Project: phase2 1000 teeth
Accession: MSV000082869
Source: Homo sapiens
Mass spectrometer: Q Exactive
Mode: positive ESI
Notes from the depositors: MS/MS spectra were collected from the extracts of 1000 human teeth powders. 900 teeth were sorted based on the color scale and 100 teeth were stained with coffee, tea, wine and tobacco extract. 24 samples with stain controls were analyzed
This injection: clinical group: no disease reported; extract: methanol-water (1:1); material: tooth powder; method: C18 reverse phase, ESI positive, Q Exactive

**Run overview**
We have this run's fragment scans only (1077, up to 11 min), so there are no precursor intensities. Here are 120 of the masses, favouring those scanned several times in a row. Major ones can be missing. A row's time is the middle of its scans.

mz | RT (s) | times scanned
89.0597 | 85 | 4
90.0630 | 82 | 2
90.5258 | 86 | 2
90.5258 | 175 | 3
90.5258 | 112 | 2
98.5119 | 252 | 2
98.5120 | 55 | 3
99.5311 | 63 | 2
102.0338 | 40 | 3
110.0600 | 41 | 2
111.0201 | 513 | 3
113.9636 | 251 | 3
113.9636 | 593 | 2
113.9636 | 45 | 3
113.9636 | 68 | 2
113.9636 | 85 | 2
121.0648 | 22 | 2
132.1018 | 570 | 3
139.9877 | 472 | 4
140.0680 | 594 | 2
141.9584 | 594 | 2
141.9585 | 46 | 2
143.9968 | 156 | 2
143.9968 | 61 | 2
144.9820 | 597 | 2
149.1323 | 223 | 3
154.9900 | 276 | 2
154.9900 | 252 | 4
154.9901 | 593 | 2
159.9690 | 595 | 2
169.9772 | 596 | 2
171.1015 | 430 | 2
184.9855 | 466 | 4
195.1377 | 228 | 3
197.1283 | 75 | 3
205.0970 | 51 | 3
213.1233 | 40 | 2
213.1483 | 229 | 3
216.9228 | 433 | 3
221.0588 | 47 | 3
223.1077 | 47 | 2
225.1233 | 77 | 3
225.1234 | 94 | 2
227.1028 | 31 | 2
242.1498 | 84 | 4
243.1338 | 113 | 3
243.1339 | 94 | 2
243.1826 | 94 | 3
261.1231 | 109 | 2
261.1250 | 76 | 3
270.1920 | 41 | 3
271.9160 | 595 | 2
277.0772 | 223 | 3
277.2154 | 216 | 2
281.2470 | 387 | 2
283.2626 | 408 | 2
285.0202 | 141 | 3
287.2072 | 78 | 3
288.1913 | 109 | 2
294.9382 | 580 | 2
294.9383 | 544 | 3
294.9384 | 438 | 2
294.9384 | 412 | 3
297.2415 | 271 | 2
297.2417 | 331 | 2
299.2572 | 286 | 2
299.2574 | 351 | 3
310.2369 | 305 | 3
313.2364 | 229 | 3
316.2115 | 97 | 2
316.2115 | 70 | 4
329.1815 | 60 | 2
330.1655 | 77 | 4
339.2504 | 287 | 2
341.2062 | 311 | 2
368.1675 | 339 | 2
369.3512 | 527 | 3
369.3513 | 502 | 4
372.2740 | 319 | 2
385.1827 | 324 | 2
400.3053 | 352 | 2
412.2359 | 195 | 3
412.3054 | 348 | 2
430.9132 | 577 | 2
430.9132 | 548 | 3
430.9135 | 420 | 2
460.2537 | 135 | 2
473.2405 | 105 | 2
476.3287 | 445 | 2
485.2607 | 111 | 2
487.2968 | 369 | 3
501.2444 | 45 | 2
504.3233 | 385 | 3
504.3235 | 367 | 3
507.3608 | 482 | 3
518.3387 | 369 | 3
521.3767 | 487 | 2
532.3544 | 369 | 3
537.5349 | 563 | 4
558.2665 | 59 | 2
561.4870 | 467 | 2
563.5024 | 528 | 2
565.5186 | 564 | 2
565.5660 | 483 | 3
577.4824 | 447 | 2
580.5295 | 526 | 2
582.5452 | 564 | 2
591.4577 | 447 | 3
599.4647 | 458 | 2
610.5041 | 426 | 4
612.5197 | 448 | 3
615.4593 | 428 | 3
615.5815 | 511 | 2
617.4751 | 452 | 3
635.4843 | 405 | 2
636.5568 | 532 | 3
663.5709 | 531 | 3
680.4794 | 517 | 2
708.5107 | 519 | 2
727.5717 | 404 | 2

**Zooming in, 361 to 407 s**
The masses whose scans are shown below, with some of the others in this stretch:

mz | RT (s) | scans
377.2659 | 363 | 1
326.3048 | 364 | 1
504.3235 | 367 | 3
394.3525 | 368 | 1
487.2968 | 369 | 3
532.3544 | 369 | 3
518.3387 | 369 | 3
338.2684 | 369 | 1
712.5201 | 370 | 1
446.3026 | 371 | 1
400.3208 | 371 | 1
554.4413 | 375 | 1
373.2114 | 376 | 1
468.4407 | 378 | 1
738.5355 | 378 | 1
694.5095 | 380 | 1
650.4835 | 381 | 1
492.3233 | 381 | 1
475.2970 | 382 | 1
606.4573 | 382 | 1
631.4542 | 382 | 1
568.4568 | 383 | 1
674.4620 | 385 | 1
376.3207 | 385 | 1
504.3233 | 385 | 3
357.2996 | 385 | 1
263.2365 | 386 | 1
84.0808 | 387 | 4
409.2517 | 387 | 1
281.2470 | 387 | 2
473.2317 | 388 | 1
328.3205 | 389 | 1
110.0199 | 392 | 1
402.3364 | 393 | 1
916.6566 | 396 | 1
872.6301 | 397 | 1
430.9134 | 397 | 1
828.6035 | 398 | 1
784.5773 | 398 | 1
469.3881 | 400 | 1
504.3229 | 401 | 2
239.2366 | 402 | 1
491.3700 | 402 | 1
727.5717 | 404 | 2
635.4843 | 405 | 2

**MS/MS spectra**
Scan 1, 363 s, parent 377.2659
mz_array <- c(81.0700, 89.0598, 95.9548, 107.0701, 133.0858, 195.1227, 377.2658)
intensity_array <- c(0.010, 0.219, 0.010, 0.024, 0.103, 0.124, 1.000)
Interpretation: Small ions: 107.0701 C4H11O3+, 89.0598 C4H9O2+. Possible markers: 89.0598 (polyethylene glycol unit). Formula candidates: C18H37N2O6+ 0.09.

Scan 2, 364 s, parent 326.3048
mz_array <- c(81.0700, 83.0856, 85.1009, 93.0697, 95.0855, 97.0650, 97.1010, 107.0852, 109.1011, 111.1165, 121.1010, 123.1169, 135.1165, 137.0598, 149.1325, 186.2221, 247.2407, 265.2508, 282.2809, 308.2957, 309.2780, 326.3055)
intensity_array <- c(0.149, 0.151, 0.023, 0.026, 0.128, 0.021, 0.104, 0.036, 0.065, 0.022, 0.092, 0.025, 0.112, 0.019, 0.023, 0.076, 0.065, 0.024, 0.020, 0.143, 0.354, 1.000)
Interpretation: Tentatively the lipid NAE 18:1 (C20H39NO2, [M+H]+).
Peak assignments: 81.0700: C6H9+; 83.0856: C6H11+; 85.1009: C6H13+; 93.0697: C7H9+; 95.0855: C7H11+; 97.0650: C6H9O+; 97.1010: C7H13+; 107.0852: C8H11+; 109.1011: C8H13+; 111.1165: C8H15+; 121.1010: C9H13+; 123.1169: C9H15+; 135.1165: C10H15+; 149.1325: C11H17+; 186.2221: C12H28N+ (C8H12O2 lost); 308.2957: C20H38NO+ (H2O lost); 309.2780: C20H37O2+ (NH3 lost); 326.3055: precursor

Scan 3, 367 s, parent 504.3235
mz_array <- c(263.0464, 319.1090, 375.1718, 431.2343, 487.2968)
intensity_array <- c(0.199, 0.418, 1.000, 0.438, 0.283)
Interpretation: [M+NH4]+ of C29H43O4P; best candidate, uncertain: CC(C)(C)c1cc2c(c(C(C)(C)C)c1)OP(=O)(O)Oc1c(cc(C(C)(C)C)cc1C(C)(C)C)C2.
Peak assignments: 263.0464: C13H12O4P+; 319.1090: C17H20O4P+ (C12H27N lost); 375.1718: C21H28O4P+ (C8H19N lost); 431.2343: C25H36O4P+ (C4H11N lost); 487.2968: C29H44O4P+ (NH3 lost)
Structure candidates for C29H43O4P [M+NH4]+, most likely first: CC(C)(C)c1cc2c(c(C(C)(C)C)c1)OP(=O)(O)Oc1c(cc(C(C)(C)C)cc1C(C)(C)C)C2 (63%); none of these (37%)

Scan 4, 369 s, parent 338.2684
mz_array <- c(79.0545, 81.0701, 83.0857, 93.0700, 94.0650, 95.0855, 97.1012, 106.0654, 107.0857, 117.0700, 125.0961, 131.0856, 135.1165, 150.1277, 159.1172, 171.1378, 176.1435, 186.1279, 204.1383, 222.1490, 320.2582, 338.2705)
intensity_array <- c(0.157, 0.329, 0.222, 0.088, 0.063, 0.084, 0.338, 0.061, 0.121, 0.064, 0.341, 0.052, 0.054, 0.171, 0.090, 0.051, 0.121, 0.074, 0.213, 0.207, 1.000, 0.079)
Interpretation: C20H36NO3+; most likely C20H35NO3 as [M+H]+. No structure assigned.
Peak assignments: 79.0545: C6H7+; 81.0701: C6H9+; 83.0857: C6H11+; 93.0700: C7H9+; 94.0650: C6H8N+; 95.0855: C7H11+; 97.1012: C7H13+; 106.0654: C7H8N+; 107.0857: C8H11+; 117.0700: C9H9+; 125.0961: C8H13O+; 131.0856: C10H11+; 135.1165: C10H15+; 150.1277: C10H16N+ (C10H20O3 lost); 159.1172: C12H15+; 171.1378: C10H19O2+ (C10H17NO lost); 176.1435: C12H18N+ (C8H18O3 lost); 222.1490: C13H20NO2+ (C7H16O lost); 320.2582: C20H34NO2+ (H2O lost); 338.2705: precursor

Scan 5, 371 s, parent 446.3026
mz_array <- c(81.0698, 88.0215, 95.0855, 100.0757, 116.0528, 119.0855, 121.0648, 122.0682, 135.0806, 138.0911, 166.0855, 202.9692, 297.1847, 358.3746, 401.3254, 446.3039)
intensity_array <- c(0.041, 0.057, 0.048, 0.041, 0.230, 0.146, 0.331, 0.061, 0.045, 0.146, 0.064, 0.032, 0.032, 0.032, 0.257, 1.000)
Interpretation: Ion formula probably C28H41NNaO2+. This scan alone may not settle the call.
Peak assignments: 81.0698: C6H9+; 95.0855: C7H11+; 100.0757: C5H10NO+; 119.0855: C9H11+; 121.0648: C8H9O+; 135.0806: C9H11O+; 138.0911: C8H12NO+; 166.0855: C9H12NO2+; 297.1847: C20H25O2+ (C8H16NNa lost); 446.3039: precursor

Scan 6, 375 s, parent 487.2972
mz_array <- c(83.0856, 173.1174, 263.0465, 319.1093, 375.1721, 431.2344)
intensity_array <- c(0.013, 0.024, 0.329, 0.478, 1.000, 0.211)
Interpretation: Comes out with scan 3, and the two masses fit one molecule, C29H43O4P, as [M+NH4]+ there and [M+H]+ here. [M+H]+ of C29H43O4P; best candidate, uncertain: CC(C)(C)c1cc2c(c(C(C)(C)C)c1)OP(=O)(O)Oc1c(cc(C(C)(C)C)cc1C(C)(C)C)C2. Likely class: Organic phosphoric acids and derivatives.
Peak assignments: 263.0465: C13H12O4P+; 319.1093: C17H20O4P+ (C12H24 lost); 375.1721: C21H28O4P+ (C8H16 lost); 431.2344: C25H36O4P+ (C4H8 lost)
Structure candidates for C29H43O4P [M+H]+, most likely first: CC(C)(C)c1cc2c(c(C(C)(C)C)c1)OP(=O)(O)Oc1c(cc(C(C)(C)C)cc1C(C)(C)C)C2 (54%); CC(C)(C)c1ccc2c(C(C)(C)C)c1Cc1c(C(C)(C)C)ccc(c1C(C)(C)C)OP(=O)(O)O2 (4%); COP1(=O)Oc2c(cc(C(C)(C)C)cc2C(C)(C)C)-c2cc(C(C)(C)C)cc(C(C)(C)C)c2O1 (4%); CC(C)(C)c1cc2c(c(C(C)(C)C)c1)Cc1c(cc(C(C)(C)C)cc1C(C)(C)C)OP(=O)(O)O2 (4%); none of these (34%)

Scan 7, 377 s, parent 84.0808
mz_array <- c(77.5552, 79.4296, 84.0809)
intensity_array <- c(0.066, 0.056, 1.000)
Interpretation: Ion formula probably C5H10N+. This scan alone may not settle the call.

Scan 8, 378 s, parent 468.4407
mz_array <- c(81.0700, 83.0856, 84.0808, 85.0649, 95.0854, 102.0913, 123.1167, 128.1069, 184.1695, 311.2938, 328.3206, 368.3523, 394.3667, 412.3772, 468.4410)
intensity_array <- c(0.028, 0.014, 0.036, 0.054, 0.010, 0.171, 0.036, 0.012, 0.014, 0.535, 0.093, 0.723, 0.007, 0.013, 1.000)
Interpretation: [M+H]+ of C29H57NO3; probably CCCCCCCCCCCCCCCCCC(=O)OCCN1C(C)(C)CC(O)CC1(C)C or a near isomer.
Peak assignments: 84.0808: C5H10N+; 85.0649: C5H9O+; 102.0913: C5H12NO+; 123.1167: C9H15+; 311.2938: C20H39O2+ (C9H19NO lost); 328.3206: C20H42NO2+ (C9H16O lost); 368.3523: C23H46NO2+ (C6H12O lost); 468.4410: precursor

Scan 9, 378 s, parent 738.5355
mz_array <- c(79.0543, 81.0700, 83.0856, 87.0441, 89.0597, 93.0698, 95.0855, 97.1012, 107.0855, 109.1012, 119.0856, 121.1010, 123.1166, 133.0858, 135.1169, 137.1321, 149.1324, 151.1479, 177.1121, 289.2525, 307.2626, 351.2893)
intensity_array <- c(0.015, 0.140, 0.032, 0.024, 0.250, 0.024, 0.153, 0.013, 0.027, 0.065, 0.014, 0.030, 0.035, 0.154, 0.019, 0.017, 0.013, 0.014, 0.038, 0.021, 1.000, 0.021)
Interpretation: Tentatively CCCCCC=CCC=CCCCCCCCC(=O)OCCOCCOCCOCCOCCOCCOCCOCCOCCOCCO or a related isomer (C38H72O12, [M+NH4]+).
Peak assignments: 81.0700: C6H9+; 89.0597: C4H9O2+; 95.0855: C7H11+; 109.1012: C8H13+; 133.0858: C6H13O3+; 307.2626: C20H35O2+

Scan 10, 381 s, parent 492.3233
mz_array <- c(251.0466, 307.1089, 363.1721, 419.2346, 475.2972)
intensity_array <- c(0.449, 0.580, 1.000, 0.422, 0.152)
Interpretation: [M+NH4]+ of C28H43O4P; best candidate, uncertain: bis(2,4-ditert-butylphenyl) hydrogen phosphate, CC(C)(C)c1ccc(OP(=O)(O)Oc2ccc(C(C)(C)C)cc2C(C)(C)C)c(C(C)(C)C)c1. Likely class: Organic phosphoric acids and derivatives.
Peak assignments: 251.0466: C12H12O4P+; 307.1089: C16H20O4P+ (C12H27N lost); 363.1721: C20H28O4P+ (C8H19N lost); 419.2346: C24H36O4P+ (C4H11N lost); 475.2972: C28H44O4P+ (NH3 lost)
Structure candidates for C28H43O4P [M+NH4]+, most likely first: bis(2,4-ditert-butylphenyl) hydrogen phosphate, CC(C)(C)c1ccc(OP(=O)(O)Oc2ccc(C(C)(C)C)cc2C(C)(C)C)c(C(C)(C)C)c1 (64%); bis(2,6-ditert-butylphenyl) hydrogen phosphate, CC(C)(C)c1cccc(C(C)(C)C)c1OP(=O)(O)Oc1c(C(C)(C)C)cccc1C(C)(C)C (4%); bis(3,5-ditert-butylphenyl) hydrogen phosphate, CC(C)(C)c1cc(OP(=O)(O)Oc2cc(C(C)(C)C)cc(C(C)(C)C)c2)cc(C(C)(C)C)c1 (3%); none of these (29%)

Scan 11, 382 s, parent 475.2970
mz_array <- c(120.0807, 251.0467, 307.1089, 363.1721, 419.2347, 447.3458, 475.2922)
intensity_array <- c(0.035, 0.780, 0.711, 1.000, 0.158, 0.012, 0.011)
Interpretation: Appears at about the same time as scan 10, and together they fit one molecule, C28H43O4P, as [M+NH4]+ there and [M+H]+ here. [M+H]+ of C28H43O4P; best candidate, uncertain: bis(2,4-ditert-butylphenyl) hydrogen phosphate, CC(C)(C)c1ccc(OP(=O)(O)Oc2ccc(C(C)(C)C)cc2C(C)(C)C)c(C(C)(C)C)c1.
Peak assignments: 251.0467: C12H12O4P+; 307.1089: C16H20O4P+ (C12H24 lost); 363.1721: C20H28O4P+ (C8H16 lost); 419.2347: C24H36O4P+ (C4H8 lost); 475.2922: precursor
Structure candidates for C28H43O4P [M+H]+, most likely first: bis(2,4-ditert-butylphenyl) hydrogen phosphate, CC(C)(C)c1ccc(OP(=O)(O)Oc2ccc(C(C)(C)C)cc2C(C)(C)C)c(C(C)(C)C)c1 (51%); none of these (49%)

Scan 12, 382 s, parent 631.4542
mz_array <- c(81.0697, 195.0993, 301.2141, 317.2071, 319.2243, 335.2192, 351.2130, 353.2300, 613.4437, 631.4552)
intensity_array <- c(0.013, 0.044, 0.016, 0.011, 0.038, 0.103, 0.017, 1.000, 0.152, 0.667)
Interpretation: C36H64NaO7+; most likely C36H64O7 as [M+Na]+. No structure assigned.
Peak assignments: 195.0993: C9H16NaO3+; 335.2192: C18H32NaO4+; 353.2300: C18H34NaO5+; 613.4437: C36H62NaO6+ (H2O lost); 631.4552: precursor

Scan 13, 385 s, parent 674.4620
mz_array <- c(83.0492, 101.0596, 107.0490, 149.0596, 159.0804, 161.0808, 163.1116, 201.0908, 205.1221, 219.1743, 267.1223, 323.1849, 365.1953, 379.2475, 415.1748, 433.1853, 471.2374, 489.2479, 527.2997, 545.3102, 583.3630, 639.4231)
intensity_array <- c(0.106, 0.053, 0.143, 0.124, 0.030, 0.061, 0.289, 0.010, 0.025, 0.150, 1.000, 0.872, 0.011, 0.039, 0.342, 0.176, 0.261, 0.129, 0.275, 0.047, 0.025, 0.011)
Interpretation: [M+NH4]+ of C39H60O8, probably CC(C)(C)c1cc(CCC(=O)OCC(CO)(CO)COC(=O)CCc2cc(C(C)(C)C)c(O)c(C(C)(C)C)c2)cc(C(C)(C)C)c1O. Likely class: Benzene and substituted derivatives.
Peak assignments: 83.0492: C5H7O+; 101.0596: C5H9O2+; 107.0490: C7H7O+ hydroxybenzyl; 149.0596: C9H9O2+; 161.0808: C7H13O4+; 163.1116: C11H15O+; 219.1743: C15H23O+ (*Cc1cc(C(C)(C)C)c(O)c(C(C)(C)C)c1); 267.1223: C14H19O5+; 323.1849: C18H27O5+; 433.1853: C23H29O8+; 489.2479: C27H37O8+ (C12H27N lost); 545.3102: C31H45O8+ (C8H19N lost)
Structure candidates for C39H60O8 [M+NH4]+, most likely first: CC(C)(C)c1cc(CCC(=O)OCC(CO)(CO)COC(=O)CCc2cc(C(C)(C)C)c(O)c(C(C)(C)C)c2)cc(C(C)(C)C)c1O (77%); none of these (23%)

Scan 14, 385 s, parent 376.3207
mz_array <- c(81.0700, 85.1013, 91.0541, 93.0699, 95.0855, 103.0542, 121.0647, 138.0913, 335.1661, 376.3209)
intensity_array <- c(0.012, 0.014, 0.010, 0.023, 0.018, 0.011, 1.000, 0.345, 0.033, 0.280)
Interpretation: [M+H]+ of C24H41NO2; probably N-[2-(4-hydroxyphenyl)ethyl]hexadecanamide, CCCCCCCCCCCCCCCC(=O)NCCc1ccc(O)cc1 or a near isomer. Likely class: Phenols.
Peak assignments: 121.0647: C8H9O+; 138.0913: C8H12NO+; 376.3209: precursor
Structure candidates for C24H41NO2 [M+H]+, most likely first: N-[2-(4-hydroxyphenyl)ethyl]hexadecanamide, CCCCCCCCCCCCCCCC(=O)NCCc1ccc(O)cc1 (49%); none of these (51%)

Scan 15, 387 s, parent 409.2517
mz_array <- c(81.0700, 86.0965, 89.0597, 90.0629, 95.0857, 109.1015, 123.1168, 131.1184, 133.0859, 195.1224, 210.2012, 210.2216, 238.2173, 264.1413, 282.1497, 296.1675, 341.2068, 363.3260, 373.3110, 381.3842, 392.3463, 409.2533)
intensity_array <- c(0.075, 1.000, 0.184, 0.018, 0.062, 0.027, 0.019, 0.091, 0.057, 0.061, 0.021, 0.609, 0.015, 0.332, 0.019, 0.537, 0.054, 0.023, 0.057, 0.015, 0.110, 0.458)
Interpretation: Small ions: 133.0859 C6H13O3+, 131.1184 C6H15N2O+, 95.0857 C7H11+, 89.0597 C4H9O2+, 86.0965 C5H12N+, 81.0700 C6H9+. Possible markers: 89.0597 (polyethylene glycol unit), 86.0965 (leucine or isoleucine immonium). Formula candidates: C22H37N2O3S+ 0.43.

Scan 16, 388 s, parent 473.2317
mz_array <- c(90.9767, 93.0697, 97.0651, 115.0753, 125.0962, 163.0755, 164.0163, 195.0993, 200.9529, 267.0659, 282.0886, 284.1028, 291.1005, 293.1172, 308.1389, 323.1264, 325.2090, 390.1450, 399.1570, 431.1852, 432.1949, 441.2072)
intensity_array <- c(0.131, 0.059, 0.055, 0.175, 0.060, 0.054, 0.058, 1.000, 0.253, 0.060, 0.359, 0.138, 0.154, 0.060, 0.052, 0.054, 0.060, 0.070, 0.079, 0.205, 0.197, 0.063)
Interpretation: Neutral losses: C3H6 to 431.1852. Small ions: 125.0962 C8H13O+, 115.0753 C6H11O2+, 97.0651 C6H9O+, 93.0697 C7H9+.

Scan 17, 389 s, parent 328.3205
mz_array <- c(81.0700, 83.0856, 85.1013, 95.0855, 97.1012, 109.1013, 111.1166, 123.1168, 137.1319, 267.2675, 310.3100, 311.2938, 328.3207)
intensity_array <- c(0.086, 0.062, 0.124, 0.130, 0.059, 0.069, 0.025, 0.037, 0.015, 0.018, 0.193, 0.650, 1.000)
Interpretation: [M+H]+ of C20H41NO2; probably NAE 18:0, CCCCCCCCCCCCCCCCCC(=O)NCCO or a near isomer. Likely class: Organonitrogen compounds.
Peak assignments: 81.0700: C6H9+; 83.0856: C6H11+; 85.1013: C6H13+; 95.0855: C7H11+; 97.1012: C7H13+; 109.1013: C8H13+; 123.1168: C9H15+; 310.3100: C20H40NO+ (H2O lost); 311.2938: C20H39O2+ (NH3 lost); 328.3207: precursor

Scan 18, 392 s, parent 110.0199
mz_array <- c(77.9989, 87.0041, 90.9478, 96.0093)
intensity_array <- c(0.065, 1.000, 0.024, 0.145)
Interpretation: Reads as inorganic or metal-containing ion.

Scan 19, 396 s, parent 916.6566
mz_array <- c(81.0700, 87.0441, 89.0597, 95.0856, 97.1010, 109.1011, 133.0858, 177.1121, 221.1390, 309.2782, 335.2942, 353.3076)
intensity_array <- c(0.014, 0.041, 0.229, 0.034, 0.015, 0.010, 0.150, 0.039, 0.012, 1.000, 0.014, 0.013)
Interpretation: [M+NH4]+ of C46H90O16; probably CCCCCCCCC=CCCCCCCCC(=O)OCCOCCOCCOCCOCCOCCOCCOCCOCCOCCOCCOCCOCCOCCO or a near isomer.
Peak assignments: 87.0441: C4H7O2+; 89.0597: C4H9O2+; 133.0858: C6H13O3+; 309.2782: C20H37O2+

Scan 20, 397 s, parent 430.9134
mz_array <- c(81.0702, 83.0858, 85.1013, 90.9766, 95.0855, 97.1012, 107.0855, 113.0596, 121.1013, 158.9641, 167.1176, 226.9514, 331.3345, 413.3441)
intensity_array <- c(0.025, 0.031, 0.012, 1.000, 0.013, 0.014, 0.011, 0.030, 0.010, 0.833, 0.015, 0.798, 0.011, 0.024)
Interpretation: Reads as salt cluster ion.

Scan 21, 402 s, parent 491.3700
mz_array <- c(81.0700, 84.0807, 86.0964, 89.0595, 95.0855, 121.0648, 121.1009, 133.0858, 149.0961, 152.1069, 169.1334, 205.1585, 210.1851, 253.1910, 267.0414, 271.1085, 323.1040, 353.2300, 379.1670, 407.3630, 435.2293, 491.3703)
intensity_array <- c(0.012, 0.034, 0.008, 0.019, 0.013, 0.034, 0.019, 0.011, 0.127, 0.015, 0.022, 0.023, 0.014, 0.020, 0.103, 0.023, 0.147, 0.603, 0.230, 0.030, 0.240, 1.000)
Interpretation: Ion formula probably C28H52NaO5+. This scan alone may not settle the call.
Peak assignments: 121.0648: C8H9O+; 149.0961: C10H13O+; 353.2300: C18H34NaO5+ (C10H18 lost); 491.3703: precursor

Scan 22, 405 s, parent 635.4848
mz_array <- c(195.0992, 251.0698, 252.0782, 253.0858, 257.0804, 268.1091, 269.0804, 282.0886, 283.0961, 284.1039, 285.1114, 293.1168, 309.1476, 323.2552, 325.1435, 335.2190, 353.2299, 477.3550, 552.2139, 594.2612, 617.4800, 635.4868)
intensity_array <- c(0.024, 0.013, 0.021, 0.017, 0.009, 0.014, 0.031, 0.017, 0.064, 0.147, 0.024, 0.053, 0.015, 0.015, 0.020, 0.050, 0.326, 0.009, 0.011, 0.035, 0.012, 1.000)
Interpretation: Ion formula probably C36H68NaO7+.
Peak assignments: 195.0992: C9H16NaO3+; 323.2552: C18H36NaO3+; 335.2190: C18H32NaO4+; 353.2299: C18H34NaO5+; 635.4868: precursor

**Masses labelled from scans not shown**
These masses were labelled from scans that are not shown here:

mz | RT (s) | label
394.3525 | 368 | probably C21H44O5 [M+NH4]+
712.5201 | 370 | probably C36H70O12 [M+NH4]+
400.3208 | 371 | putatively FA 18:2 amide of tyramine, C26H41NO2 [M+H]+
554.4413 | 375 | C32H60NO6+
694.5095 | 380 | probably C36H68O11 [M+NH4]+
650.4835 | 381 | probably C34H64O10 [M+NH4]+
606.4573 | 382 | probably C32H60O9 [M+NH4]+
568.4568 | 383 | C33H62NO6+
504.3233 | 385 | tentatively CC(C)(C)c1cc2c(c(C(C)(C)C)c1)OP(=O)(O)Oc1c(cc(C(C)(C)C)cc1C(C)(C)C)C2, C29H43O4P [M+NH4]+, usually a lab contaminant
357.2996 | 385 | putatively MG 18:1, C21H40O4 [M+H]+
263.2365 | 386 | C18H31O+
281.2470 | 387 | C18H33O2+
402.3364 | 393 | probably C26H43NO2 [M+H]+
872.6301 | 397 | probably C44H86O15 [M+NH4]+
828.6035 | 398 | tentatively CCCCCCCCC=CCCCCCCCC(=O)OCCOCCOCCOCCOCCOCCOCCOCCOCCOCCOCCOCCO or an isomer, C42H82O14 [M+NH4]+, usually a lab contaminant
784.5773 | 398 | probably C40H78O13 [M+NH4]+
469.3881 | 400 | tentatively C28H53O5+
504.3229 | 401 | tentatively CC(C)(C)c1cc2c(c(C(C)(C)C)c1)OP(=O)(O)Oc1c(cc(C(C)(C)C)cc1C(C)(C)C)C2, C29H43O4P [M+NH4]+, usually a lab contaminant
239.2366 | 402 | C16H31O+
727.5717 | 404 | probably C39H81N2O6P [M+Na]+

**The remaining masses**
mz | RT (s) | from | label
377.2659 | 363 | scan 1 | unknown
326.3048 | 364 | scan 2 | tentatively NAE 18:1, C20H39NO2 [M+H]+
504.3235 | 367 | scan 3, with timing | probably [M+NH4]+ of the molecule that gives 487.2968 (C29H43O4P), usually a lab contaminant
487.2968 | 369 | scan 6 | tentatively CC(C)(C)c1cc2c(c(C(C)(C)C)c1)OP(=O)(O)Oc1c(cc(C(C)(C)C)cc1C(C)(C)C)C2, C29H43O4P [M+H]+, usually a lab contaminant
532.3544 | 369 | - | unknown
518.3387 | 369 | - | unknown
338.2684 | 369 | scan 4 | probably C20H35NO3 [M+H]+
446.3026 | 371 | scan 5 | tentatively C28H41NNaO2+
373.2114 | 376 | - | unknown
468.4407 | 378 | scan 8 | likely CCCCCCCCCCCCCCCCCC(=O)OCCN1C(C)(C)CC(O)CC1(C)C or an isomer, C29H57NO3 [M+H]+, usually a lab contaminant
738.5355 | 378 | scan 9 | tentatively CCCCCC=CCC=CCCCCCCCC(=O)OCCOCCOCCOCCOCCOCCOCCOCCOCCOCCO or an isomer, C38H72O12 [M+NH4]+, usually a lab contaminant
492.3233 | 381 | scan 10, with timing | probably [M+NH4]+ of the molecule that gives 475.2970 (C28H43O4P), usually a lab contaminant
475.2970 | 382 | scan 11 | tentatively bis(2,4-ditert-butylphenyl) hydrogen phosphate, C28H43O4P [M+H]+, usually a lab contaminant
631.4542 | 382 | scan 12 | probably C36H64O7 [M+Na]+
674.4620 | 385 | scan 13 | likely CC(C)(C)c1cc(CCC(=O)OCC(CO)(CO)COC(=O)CCc2cc(C(C)(C)C)c(O)c(C(C)(C)C)c2)cc(C(C)(C)C)c1O, C39H60O8 [M+NH4]+, usually a lab contaminant
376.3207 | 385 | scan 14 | likely N-[2-(4-hydroxyphenyl)ethyl]hexadecanamide or an isomer, C24H41NO2 [M+H]+
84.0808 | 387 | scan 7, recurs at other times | tentatively C5H10N+ (perhaps background, or a peak's tail)
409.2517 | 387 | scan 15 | unknown
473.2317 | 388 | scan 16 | unknown
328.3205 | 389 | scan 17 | likely NAE 18:0 or an isomer, C20H41NO2 [M+H]+
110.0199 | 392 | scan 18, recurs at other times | probably an inorganic or metal-containing ion (perhaps background, or a peak's tail)
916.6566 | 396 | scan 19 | likely CCCCCCCCC=CCCCCCCCC(=O)OCCOCCOCCOCCOCCOCCOCCOCCOCCOCCOCCOCCOCCOCCO or an isomer, C46H90O16 [M+NH4]+, usually a lab contaminant
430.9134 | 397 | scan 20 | probably a salt cluster ion
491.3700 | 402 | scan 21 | tentatively C28H52NaO5+
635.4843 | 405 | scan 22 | tentatively C36H68NaO7+

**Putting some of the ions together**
- At 369 s, 2 masses probably come from one molecule, tentatively CC(C)(C)c1cc2c(c(C(C)(C)C)c1)OP(=O)(O)Oc1c(cc(C(C)(C)C)cc1C(C)(C)C)C2 (C29H43O4P), usually a lab contaminant: 487.2968 [M+H]+ and 504.3235 [M+NH4]+.
- At 382 s, 2 masses probably come from one molecule, tentatively bis(2,4-ditert-butylphenyl) hydrogen phosphate (C28H43O4P), usually a lab contaminant: 475.2970 [M+H]+ and 492.3233 [M+NH4]+.